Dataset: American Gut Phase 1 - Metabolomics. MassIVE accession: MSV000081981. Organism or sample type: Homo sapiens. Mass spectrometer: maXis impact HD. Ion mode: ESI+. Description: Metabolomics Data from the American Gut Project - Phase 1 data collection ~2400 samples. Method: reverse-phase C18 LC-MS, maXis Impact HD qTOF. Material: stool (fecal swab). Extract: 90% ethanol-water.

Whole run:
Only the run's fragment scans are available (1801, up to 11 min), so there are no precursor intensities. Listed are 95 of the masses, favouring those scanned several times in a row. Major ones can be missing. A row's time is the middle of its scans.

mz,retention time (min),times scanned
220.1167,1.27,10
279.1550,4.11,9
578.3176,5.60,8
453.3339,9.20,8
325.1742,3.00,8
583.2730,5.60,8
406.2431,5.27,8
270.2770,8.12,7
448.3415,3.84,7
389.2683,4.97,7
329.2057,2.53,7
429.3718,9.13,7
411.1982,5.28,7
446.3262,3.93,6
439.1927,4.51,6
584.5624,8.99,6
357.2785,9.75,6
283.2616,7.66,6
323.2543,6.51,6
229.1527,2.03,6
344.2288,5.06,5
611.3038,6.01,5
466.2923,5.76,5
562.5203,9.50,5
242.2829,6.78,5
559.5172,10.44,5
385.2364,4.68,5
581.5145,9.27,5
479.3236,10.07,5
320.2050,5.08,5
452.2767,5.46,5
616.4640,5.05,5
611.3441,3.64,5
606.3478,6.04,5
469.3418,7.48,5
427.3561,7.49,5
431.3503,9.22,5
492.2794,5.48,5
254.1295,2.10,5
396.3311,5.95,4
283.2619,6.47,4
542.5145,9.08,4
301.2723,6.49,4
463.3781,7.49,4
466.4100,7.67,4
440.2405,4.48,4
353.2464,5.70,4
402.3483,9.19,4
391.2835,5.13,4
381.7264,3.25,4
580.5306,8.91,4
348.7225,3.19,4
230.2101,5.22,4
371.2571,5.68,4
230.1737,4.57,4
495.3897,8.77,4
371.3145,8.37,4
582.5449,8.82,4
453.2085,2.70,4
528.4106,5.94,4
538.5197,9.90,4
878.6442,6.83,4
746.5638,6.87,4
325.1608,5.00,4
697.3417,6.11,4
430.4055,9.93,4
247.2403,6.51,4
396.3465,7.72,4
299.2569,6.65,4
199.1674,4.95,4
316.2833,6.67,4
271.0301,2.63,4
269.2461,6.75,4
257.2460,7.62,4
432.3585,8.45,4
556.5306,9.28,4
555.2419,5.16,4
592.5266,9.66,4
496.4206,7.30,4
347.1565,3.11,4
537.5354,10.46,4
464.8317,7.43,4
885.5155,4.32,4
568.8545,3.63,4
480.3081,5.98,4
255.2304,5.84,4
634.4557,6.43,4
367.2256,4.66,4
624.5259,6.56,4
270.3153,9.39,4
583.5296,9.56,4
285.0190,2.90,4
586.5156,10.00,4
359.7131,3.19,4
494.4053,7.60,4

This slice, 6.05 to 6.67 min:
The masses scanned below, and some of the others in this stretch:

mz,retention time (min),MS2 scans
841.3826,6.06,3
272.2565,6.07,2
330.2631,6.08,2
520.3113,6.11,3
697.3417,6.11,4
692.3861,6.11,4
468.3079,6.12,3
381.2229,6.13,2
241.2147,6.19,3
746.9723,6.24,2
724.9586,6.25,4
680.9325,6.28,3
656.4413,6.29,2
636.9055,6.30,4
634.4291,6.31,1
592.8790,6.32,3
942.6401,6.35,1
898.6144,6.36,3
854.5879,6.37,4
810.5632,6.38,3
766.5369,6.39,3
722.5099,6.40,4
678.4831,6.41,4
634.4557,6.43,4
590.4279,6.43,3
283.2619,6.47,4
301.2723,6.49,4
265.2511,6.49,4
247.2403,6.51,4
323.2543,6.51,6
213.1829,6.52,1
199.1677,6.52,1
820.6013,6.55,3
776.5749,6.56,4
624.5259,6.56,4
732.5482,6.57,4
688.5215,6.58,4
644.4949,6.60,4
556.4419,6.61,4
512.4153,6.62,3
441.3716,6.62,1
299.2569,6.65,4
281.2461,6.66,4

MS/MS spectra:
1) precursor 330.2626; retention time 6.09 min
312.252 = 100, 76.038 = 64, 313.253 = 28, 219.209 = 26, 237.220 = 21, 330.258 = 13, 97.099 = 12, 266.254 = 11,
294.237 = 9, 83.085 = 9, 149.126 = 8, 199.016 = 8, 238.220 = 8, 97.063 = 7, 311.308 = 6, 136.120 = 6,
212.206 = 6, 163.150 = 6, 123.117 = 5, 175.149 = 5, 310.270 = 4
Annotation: C18H35NO4, [M+H]+: 3-hydroxyhexadecanoyl glycine or an isomer (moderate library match). CCCCCCCCCCCCCC(O)CC(=O)NCC(=O)O Chain, branch and double-bond positions are not determined. Class: Organic acids and derivatives > Carboxylic acids and derivatives.
Peak assignments:
  m/z 76.038 C2H6NO2+
  m/z 83.085 C6H11+
  m/z 97.063 C6H9O+
  m/z 97.099 C7H13+
  m/z 123.117 C9H15+
  m/z 219.209 C16H27+
  m/z 237.220 C16H29O+ loss of C2H7NO3
  m/z 312.252 C18H34NO3+ loss of H2O
  m/z 330.258 C18H36NO4+ precursor

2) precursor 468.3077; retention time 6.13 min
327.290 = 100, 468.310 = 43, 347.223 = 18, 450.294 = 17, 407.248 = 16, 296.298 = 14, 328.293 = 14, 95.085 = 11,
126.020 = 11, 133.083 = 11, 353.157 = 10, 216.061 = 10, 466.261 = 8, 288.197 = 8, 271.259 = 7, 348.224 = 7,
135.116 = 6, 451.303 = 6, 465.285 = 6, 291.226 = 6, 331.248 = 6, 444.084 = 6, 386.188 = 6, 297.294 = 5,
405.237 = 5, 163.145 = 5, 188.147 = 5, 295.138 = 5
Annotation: lysophosphatidylethanolamine; LPE 17:0; C22H46NO7P; [M+H]+.
Peak assignments:
  m/z 95.085 C7H11+
  m/z 135.116 C10H15+
  m/z 163.145 C12H19+
  m/z 216.061 C5H15NO6P+
  m/z 271.259 C17H35O2+
  m/z 327.290 C20H39O3+
  m/z 405.237 C20H38O6P+
  m/z 407.248 C20H40O6P+ loss of C2H7NO
  m/z 450.294 C22H45NO6P+ loss of H2O

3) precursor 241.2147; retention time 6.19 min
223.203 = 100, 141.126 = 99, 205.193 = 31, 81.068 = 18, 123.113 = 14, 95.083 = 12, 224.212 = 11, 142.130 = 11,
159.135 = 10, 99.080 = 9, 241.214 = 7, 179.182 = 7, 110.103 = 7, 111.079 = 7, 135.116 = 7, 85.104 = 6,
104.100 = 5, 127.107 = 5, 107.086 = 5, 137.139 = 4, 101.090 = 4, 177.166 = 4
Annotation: Likely formula C15H28O2 ([M+H]+, ion C15H29O2+).
Peak assignments:
  m/z 81.068 C6H9+
  m/z 99.080 C6H11O+
  m/z 107.086 C8H11+
  m/z 111.079 C7H11O+
  m/z 141.126 C9H17O+
  m/z 159.135 C9H19O2+ loss of C6H10
  m/z 205.193 C15H25+ loss of 2 H2O
  m/z 223.203 C15H27O+ loss of H2O
  m/z 241.214 C15H29O2+ precursor

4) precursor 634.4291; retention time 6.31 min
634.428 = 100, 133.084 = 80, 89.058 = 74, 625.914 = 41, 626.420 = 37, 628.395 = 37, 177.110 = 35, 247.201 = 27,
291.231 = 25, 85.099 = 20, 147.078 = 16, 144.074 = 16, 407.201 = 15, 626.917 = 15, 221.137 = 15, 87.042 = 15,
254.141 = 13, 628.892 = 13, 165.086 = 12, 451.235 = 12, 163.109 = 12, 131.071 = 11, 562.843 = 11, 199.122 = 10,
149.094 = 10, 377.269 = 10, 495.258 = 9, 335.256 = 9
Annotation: Fragments with one fitting formula: 89.058 C4H9O2+, 87.042 C4H7O2+, 85.099 C6H13+. Possible markers: 89.058 (polyethylene glycol unit).

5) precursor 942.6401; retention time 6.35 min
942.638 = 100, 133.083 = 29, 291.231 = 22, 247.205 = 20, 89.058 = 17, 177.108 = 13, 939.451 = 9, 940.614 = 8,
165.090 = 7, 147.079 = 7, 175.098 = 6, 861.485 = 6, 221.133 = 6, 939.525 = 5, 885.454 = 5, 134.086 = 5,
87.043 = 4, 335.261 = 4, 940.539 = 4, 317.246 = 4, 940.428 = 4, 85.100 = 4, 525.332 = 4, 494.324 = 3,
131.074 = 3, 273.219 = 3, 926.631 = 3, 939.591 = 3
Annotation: Fragments with one fitting formula: 89.058 C4H9O2+, 87.043 C4H7O2+, 85.100 C6H13+. Possible markers: 89.058 (polyethylene glycol unit).

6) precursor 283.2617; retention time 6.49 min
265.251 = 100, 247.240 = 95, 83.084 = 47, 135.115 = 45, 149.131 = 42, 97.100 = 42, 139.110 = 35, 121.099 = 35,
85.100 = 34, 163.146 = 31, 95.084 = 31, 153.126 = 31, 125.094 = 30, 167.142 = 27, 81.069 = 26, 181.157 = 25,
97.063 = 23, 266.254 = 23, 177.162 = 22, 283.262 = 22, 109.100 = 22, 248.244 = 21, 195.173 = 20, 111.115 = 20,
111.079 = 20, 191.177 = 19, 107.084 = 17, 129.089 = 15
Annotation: Composition C18H35O2+; not identified further.
Peak assignments:
  m/z 81.069 C6H9+
  m/z 83.084 C6H11+
  m/z 85.100 C6H13+
  m/z 95.084 C7H11+
  m/z 97.063 C6H9O+
  m/z 97.100 C7H13+
  m/z 107.084 C8H11+
  m/z 109.100 C8H13+
  m/z 111.079 C7H11O+
  m/z 111.115 C8H15+
  m/z 121.099 C9H13+
  m/z 125.094 C8H13O+
  m/z 129.089 C7H13O2+
  m/z 135.115 C10H15+
  m/z 139.110 C9H15O+
  m/z 149.131 C11H17+
  m/z 153.126 C10H17O+
  m/z 167.142 C11H19O+
  m/z 181.157 C12H21O+
  m/z 195.173 C13H23O+ loss of C5H12O
  m/z 247.240 C18H31+ loss of 2 H2O
  m/z 265.251 C18H33O+ loss of H2O
  m/z 283.262 C18H35O2+ precursor

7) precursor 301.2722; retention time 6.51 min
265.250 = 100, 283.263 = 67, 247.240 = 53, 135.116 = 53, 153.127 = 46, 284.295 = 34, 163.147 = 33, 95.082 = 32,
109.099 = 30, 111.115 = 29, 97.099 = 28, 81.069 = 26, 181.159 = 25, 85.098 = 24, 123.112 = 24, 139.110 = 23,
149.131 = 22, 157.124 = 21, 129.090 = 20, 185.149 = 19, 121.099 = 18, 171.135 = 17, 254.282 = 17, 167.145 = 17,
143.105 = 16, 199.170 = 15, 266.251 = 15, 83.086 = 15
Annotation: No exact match. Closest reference: Methyl 12-hydroxyoctadecanoate, CCCCCCC(O)CCCCCCCCCCC(=O)OC ([M+H]+ 315.2894), shifted by -14.0157 (-CH2). Formula C18H36O3, [M+H]+. Treat the relationship as a lead only.
Peak assignments:
  m/z 81.069 C6H9+
  m/z 83.086 C6H11+
  m/z 97.099 C7H13+
  m/z 109.099 C8H13+
  m/z 111.115 C8H15+
  m/z 121.099 C9H13+
  m/z 129.090 C7H13O2+
  m/z 135.116 C10H15+
  m/z 139.110 C9H15O+
  m/z 143.105 C8H15O2+
  m/z 149.131 C11H17+
  m/z 153.127 C10H17O+
  m/z 163.147 C12H19+
  m/z 171.135 C10H19O2+
  m/z 247.240 C18H31+ loss of 3 H2O
  m/z 265.250 C18H33O+ loss of 2 H2O
  m/z 283.263 C18H35O2+ loss of H2O

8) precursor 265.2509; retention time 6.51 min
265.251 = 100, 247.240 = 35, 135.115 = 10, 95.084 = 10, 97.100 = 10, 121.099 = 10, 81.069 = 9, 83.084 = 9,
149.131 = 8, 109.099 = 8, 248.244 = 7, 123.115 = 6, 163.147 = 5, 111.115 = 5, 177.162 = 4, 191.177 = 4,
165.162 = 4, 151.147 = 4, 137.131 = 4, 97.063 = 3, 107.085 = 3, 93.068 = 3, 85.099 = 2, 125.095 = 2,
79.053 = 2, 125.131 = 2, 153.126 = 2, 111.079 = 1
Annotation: Appears at about the same time as scan 7, and the two masses fit one molecule, C18H36O3, as [M+H]+ there and [M+H-2H2O]+ here. So this ion is probably C18H33O+.
Peak assignments:
  m/z 79.053 C6H7+
  m/z 81.069 C6H9+
  m/z 83.084 C6H11+
  m/z 85.099 C6H13+
  m/z 93.068 C7H9+
  m/z 95.084 C7H11+
  m/z 97.063 C6H9O+
  m/z 97.100 C7H13+
  m/z 107.085 C8H11+
  m/z 109.099 C8H13+
  m/z 111.079 C7H11O+
  m/z 111.115 C8H15+
  m/z 121.099 C9H13+
  m/z 123.115 C9H15+
  m/z 125.095 C8H13O+
  m/z 125.131 C9H17+
  m/z 135.115 C10H15+
  m/z 137.131 C10H17+
  m/z 149.131 C11H17+
  m/z 151.147 C11H19+
  m/z 153.126 C10H17O+
  m/z 163.147 C12H19+
  m/z 165.162 C12H21+
  m/z 177.162 C13H21+ loss of C5H12O
  m/z 191.177 C14H23+ loss of C4H10O
  m/z 247.240 C18H31+ loss of H2O
  m/z 265.251 C18H33O+ precursor

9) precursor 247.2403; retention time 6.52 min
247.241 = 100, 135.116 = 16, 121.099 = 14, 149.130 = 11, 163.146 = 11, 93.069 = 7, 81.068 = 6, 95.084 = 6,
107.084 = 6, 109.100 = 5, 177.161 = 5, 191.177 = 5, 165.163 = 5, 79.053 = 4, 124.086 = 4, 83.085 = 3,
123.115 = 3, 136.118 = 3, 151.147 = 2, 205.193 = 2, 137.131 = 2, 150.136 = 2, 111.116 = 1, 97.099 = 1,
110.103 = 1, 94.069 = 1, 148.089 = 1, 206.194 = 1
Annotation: Composition C18H31+; not identified further.
Peak assignments:
  m/z 79.053 C6H7+
  m/z 81.068 C6H9+
  m/z 83.085 C6H11+
  m/z 93.069 C7H9+
  m/z 95.084 C7H11+
  m/z 97.099 C7H13+
  m/z 107.084 C8H11+
  m/z 109.100 C8H13+
  m/z 111.116 C8H15+
  m/z 121.099 C9H13+
  m/z 123.115 C9H15+
  m/z 135.116 C10H15+
  m/z 137.131 C10H17+
  m/z 149.130 C11H17+ loss of C7H14
  m/z 151.147 C11H19+ loss of C7H12
  m/z 163.146 C12H19+ loss of C6H12
  m/z 165.163 C12H21+ loss of C6H10
  m/z 177.161 C13H21+ loss of C5H10
  m/z 191.177 C14H23+ loss of C4H8
  m/z 205.193 C15H25+ loss of C3H6
  m/z 247.241 C18H31+ precursor

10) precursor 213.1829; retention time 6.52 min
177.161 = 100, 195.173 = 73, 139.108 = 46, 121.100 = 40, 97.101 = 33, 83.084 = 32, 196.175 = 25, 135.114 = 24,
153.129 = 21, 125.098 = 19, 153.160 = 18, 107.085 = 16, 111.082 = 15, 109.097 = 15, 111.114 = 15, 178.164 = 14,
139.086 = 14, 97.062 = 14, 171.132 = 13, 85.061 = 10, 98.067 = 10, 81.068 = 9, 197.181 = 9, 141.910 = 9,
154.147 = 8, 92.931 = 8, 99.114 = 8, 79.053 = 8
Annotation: Composition C13H25O2+; not identified further. Likely class: Lactones.
Peak assignments:
  m/z 79.053 C6H7+
  m/z 81.068 C6H9+
  m/z 83.084 C6H11+
  m/z 97.062 C6H9O+
  m/z 97.101 C7H13+
  m/z 107.085 C8H11+
  m/z 135.114 C10H15+
  m/z 177.161 C13H21+ loss of 2 H2O
  m/z 195.173 C13H23O+ loss of H2O

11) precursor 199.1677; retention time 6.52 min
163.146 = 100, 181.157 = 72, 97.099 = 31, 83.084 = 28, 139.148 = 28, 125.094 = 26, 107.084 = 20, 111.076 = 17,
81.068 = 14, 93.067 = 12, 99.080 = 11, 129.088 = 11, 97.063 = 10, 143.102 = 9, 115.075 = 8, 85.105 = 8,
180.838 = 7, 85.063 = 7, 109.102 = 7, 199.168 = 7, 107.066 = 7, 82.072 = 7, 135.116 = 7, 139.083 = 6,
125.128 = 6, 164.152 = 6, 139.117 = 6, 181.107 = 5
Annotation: Composition C12H23O2+; not identified further. Likely class: Lactones.
Peak assignments:
  m/z 81.068 C6H9+
  m/z 83.084 C6H11+
  m/z 85.063 C5H9O+
  m/z 97.063 C6H9O+
  m/z 97.099 C7H13+
  m/z 99.080 C6H11O+
  m/z 107.084 C8H11+
  m/z 115.075 C6H11O2+ loss of C6H12
  m/z 125.094 C8H13O+ loss of C4H10O
  m/z 129.088 C7H13O2+ loss of C5H10
  m/z 135.116 C10H15+
  m/z 139.148 C10H19+ loss of C2H4O2
  m/z 163.146 C12H19+ loss of 2 H2O
  m/z 181.157 C12H21O+ loss of H2O
  m/z 199.168 C12H23O2+ precursor

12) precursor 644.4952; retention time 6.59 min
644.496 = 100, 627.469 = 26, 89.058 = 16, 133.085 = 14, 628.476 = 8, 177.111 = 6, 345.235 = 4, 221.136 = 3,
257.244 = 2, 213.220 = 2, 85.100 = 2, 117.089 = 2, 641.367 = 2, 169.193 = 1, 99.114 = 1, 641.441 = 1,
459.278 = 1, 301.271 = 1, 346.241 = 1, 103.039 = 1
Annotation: Composition C32H70NO11+; not identified further.

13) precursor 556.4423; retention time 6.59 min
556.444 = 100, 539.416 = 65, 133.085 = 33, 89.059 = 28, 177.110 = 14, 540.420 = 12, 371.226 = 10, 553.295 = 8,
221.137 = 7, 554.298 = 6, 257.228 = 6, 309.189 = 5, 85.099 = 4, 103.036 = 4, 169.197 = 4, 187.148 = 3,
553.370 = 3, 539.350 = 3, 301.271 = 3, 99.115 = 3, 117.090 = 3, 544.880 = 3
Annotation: Losses from the precursor: NH3 to 539.416. Fragments with one fitting formula: 103.036 C4H7O3+, 89.059 C4H9O2+, 85.099 C6H13+. Possible markers: 89.059 (polyethylene glycol unit).

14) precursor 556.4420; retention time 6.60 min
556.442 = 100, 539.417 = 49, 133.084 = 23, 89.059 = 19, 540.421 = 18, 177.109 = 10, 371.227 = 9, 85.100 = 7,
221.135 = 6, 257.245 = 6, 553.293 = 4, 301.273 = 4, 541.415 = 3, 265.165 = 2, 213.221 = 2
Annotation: Composition C28H62NO9+; not identified further.
Peak assignments:
  m/z 85.100 C6H13+
  m/z 89.059 C4H9O2+
  m/z 133.084 C6H13O3+
  m/z 177.109 C8H17O4+
  m/z 213.221 C14H29O+
  m/z 221.135 C10H21O5+
  m/z 257.245 C16H33O2+
  m/z 371.227 C16H35O9+
  m/z 556.442 C28H62NO9+ precursor

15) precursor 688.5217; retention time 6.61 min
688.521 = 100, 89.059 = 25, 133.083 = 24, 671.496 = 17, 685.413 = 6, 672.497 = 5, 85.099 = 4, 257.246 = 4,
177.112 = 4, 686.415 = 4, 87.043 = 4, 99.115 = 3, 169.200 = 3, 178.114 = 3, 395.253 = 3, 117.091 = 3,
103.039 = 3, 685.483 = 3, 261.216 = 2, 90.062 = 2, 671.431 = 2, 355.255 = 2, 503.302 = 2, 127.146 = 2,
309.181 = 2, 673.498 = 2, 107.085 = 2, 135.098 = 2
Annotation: Likely formula C34H70O12 ([M+NH4]+, ion C34H74NO12+). Likely class: Organooxygen compounds.
Peak assignments:
  m/z 85.099 C6H13+
  m/z 87.043 C4H7O2+
  m/z 89.059 C4H9O2+
  m/z 99.115 C7H15+
  m/z 103.039 C4H7O3+
  m/z 107.085 C8H11+
  m/z 117.091 C6H13O2+
  m/z 127.146 C9H19+
  m/z 133.083 C6H13O3+
  m/z 177.112 C8H17O4+
  m/z 257.246 C16H33O2+
  m/z 261.216 C18H29O+
  m/z 309.181 C21H25O2+
  m/z 503.302 C22H47O12+
  m/z 688.521 C34H74NO12+ precursor
Chance of each structure for C34H70O12 [M+NH4]+:
  CCCCCCCCCCCCOCCOCCOCCOCCOCCOCCOCCOCCOCCOCCOCCO 48%
  none of these 52%

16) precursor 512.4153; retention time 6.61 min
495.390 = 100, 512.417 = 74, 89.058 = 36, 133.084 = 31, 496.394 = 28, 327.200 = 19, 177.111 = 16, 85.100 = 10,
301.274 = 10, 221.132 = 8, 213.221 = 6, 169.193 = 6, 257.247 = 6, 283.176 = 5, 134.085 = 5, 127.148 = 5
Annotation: Composition C26H58NO8+; not identified further.

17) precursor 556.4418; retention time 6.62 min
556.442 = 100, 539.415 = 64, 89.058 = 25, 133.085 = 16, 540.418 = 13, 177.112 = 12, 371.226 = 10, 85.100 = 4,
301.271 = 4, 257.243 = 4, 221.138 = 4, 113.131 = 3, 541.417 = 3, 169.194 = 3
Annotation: [M+NH4]+ of C28H58O9; a weak lead is Octaethylene glycol monododecyl ether, CCCCCCCCCCCCOCCOCCOCCOCCOCCOCCOCCOCCO or something close to it. Likely class: Organooxygen compounds.
Peak assignments:
  m/z 85.100 C6H13+
  m/z 89.058 C4H9O2+
  m/z 113.131 C8H17+
  m/z 133.085 C6H13O3+
  m/z 169.194 C12H25+
  m/z 177.112 C8H17O4+
  m/z 221.138 C10H21O5+
  m/z 257.243 C16H33O2+
  m/z 301.271 C18H37O3+
  m/z 371.226 C16H35O9+
  m/z 539.415 C28H59O9+ loss of NH3
  m/z 556.442 C28H62NO9+ precursor

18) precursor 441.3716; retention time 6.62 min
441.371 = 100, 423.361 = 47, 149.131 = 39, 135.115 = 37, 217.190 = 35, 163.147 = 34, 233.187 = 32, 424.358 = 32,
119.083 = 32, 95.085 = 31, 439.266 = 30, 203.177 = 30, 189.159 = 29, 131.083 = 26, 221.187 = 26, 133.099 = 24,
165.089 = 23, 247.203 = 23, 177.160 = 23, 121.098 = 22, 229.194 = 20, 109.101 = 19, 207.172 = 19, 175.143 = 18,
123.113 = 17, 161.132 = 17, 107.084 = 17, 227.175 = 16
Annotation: Composition C30H49O2+; not identified further. Likely class: Prenol lipids.
Peak assignments:
  m/z 95.085 C7H11+
  m/z 107.084 C8H11+
  m/z 109.101 C8H13+
  m/z 119.083 C9H11+
  m/z 131.083 C10H11+
  m/z 133.099 C10H13+
  m/z 135.115 C10H15+
  m/z 149.131 C11H17+
  m/z 161.132 C12H17+
  m/z 163.147 C12H19+
  m/z 165.089 C10H13O2+
  m/z 177.160 C13H21+
  m/z 203.177 C15H23+
  m/z 207.172 C14H23O+
  m/z 221.187 C15H25O+
  m/z 227.175 C17H23+
  m/z 229.194 C17H25+
  m/z 233.187 C16H25O+
  m/z 247.203 C17H27O+
  m/z 423.361 C30H47O+ loss of H2O
  m/z 441.371 C30H49O2+ precursor

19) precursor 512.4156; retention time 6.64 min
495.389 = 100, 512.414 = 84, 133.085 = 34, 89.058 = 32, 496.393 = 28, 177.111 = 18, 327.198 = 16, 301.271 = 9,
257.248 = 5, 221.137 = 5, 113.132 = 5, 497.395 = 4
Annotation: [M+NH4]+ of C26H54O8; a weak lead is Dodecylheptaglycol, CCCCCCCCCCCCOCCOCCOCCOCCOCCOCCOCCO or something close to it. Likely class: Organooxygen compounds.
Peak assignments:
  m/z 89.058 C4H9O2+
  m/z 113.132 C8H17+
  m/z 133.085 C6H13O3+
  m/z 177.111 C8H17O4+
  m/z 221.137 C10H21O5+
  m/z 257.248 C16H33O2+
  m/z 327.198 C14H31O8+
  m/z 495.389 C26H55O8+ loss of NH3
  m/z 512.414 C26H58NO8+ precursor

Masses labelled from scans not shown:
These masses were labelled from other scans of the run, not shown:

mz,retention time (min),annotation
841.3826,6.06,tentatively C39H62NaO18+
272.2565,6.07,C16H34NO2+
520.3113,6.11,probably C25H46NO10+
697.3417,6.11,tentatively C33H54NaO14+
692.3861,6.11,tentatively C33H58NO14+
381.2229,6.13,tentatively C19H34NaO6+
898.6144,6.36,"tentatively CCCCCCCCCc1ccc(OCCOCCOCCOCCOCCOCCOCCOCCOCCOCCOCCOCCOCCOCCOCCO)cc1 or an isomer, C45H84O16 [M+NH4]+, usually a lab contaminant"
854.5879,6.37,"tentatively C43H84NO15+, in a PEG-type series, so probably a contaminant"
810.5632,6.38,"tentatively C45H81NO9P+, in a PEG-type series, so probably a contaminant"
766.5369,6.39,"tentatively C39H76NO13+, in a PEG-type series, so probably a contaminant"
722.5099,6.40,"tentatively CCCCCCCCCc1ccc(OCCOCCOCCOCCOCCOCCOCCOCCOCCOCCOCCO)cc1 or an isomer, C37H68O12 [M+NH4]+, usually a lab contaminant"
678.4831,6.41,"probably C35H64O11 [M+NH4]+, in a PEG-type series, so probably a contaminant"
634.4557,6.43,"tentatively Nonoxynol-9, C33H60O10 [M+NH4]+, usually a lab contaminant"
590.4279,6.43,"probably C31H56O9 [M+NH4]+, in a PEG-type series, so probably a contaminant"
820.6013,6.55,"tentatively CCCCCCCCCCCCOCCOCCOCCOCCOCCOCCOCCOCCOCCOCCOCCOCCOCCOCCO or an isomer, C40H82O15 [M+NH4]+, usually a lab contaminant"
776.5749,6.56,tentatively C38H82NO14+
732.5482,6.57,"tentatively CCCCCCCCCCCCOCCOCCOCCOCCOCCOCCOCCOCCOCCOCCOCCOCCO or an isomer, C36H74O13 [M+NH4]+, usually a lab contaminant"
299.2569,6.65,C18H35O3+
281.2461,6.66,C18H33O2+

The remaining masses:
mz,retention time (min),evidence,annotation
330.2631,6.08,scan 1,"tentatively 3-hydroxyhexadecanoyl glycine or an isomer, C18H35NO4 [M+H]+"
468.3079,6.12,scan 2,"LPE 17:0, C22H46NO7P [M+H]+"
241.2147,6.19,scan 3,probably C15H28O2 [M+H]+
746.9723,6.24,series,"likely an ethoxylated polymer, in a series 44.026 Da apart in neutral mass"
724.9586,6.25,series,"likely an ethoxylated polymer, in a series 44.026 Da apart in neutral mass"
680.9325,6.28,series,"likely an ethoxylated polymer, in a series 44.026 Da apart in neutral mass"
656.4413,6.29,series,"likely an ethoxylated polymer, in a series 44.026 Da apart in neutral mass"
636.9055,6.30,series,"likely an ethoxylated polymer, in a series 44.026 Da apart in neutral mass"
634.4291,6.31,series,"likely an ethoxylated polymer, in a series 44.026 Da apart in neutral mass"
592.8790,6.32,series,"likely an ethoxylated polymer, in a series 44.026 Da apart in neutral mass"
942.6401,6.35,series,"likely an ethoxylated polymer, in a series 44.026 Da apart in neutral mass"
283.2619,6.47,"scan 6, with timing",probably [M+H-H2O]+ of the molecule that gives 301.2723 (C18H36O3)
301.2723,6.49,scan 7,probably C18H36O3 [M+H]+
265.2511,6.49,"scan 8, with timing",probably [M+H-2H2O]+ of the molecule that gives 301.2723 (C18H36O3)
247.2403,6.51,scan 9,C18H31+
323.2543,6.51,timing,probably [M+Na]+ of the molecule that gives 301.2723 (C18H36O3)
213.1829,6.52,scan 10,C13H25O2+
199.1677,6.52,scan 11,C12H23O2+
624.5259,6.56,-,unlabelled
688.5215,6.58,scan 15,probably C34H70O12 [M+NH4]+
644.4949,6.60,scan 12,probably C32H70NO11+
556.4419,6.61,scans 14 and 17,"tentatively Octaethylene glycol monododecyl ether or an isomer, C28H58O9 [M+NH4]+, usually a lab contaminant"
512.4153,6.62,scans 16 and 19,"tentatively Dodecylheptaglycol or an isomer, C26H54O8 [M+NH4]+, usually a lab contaminant"
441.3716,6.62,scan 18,C30H49O2+

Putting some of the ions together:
- At 6.49 min, 4 masses probably come from one molecule, C18H36O3: 301.2723 [M+H]+, 323.2543 [M+Na]+, 283.2619 [M+H-H2O]+ and 265.2511 [M+H-2H2O]+.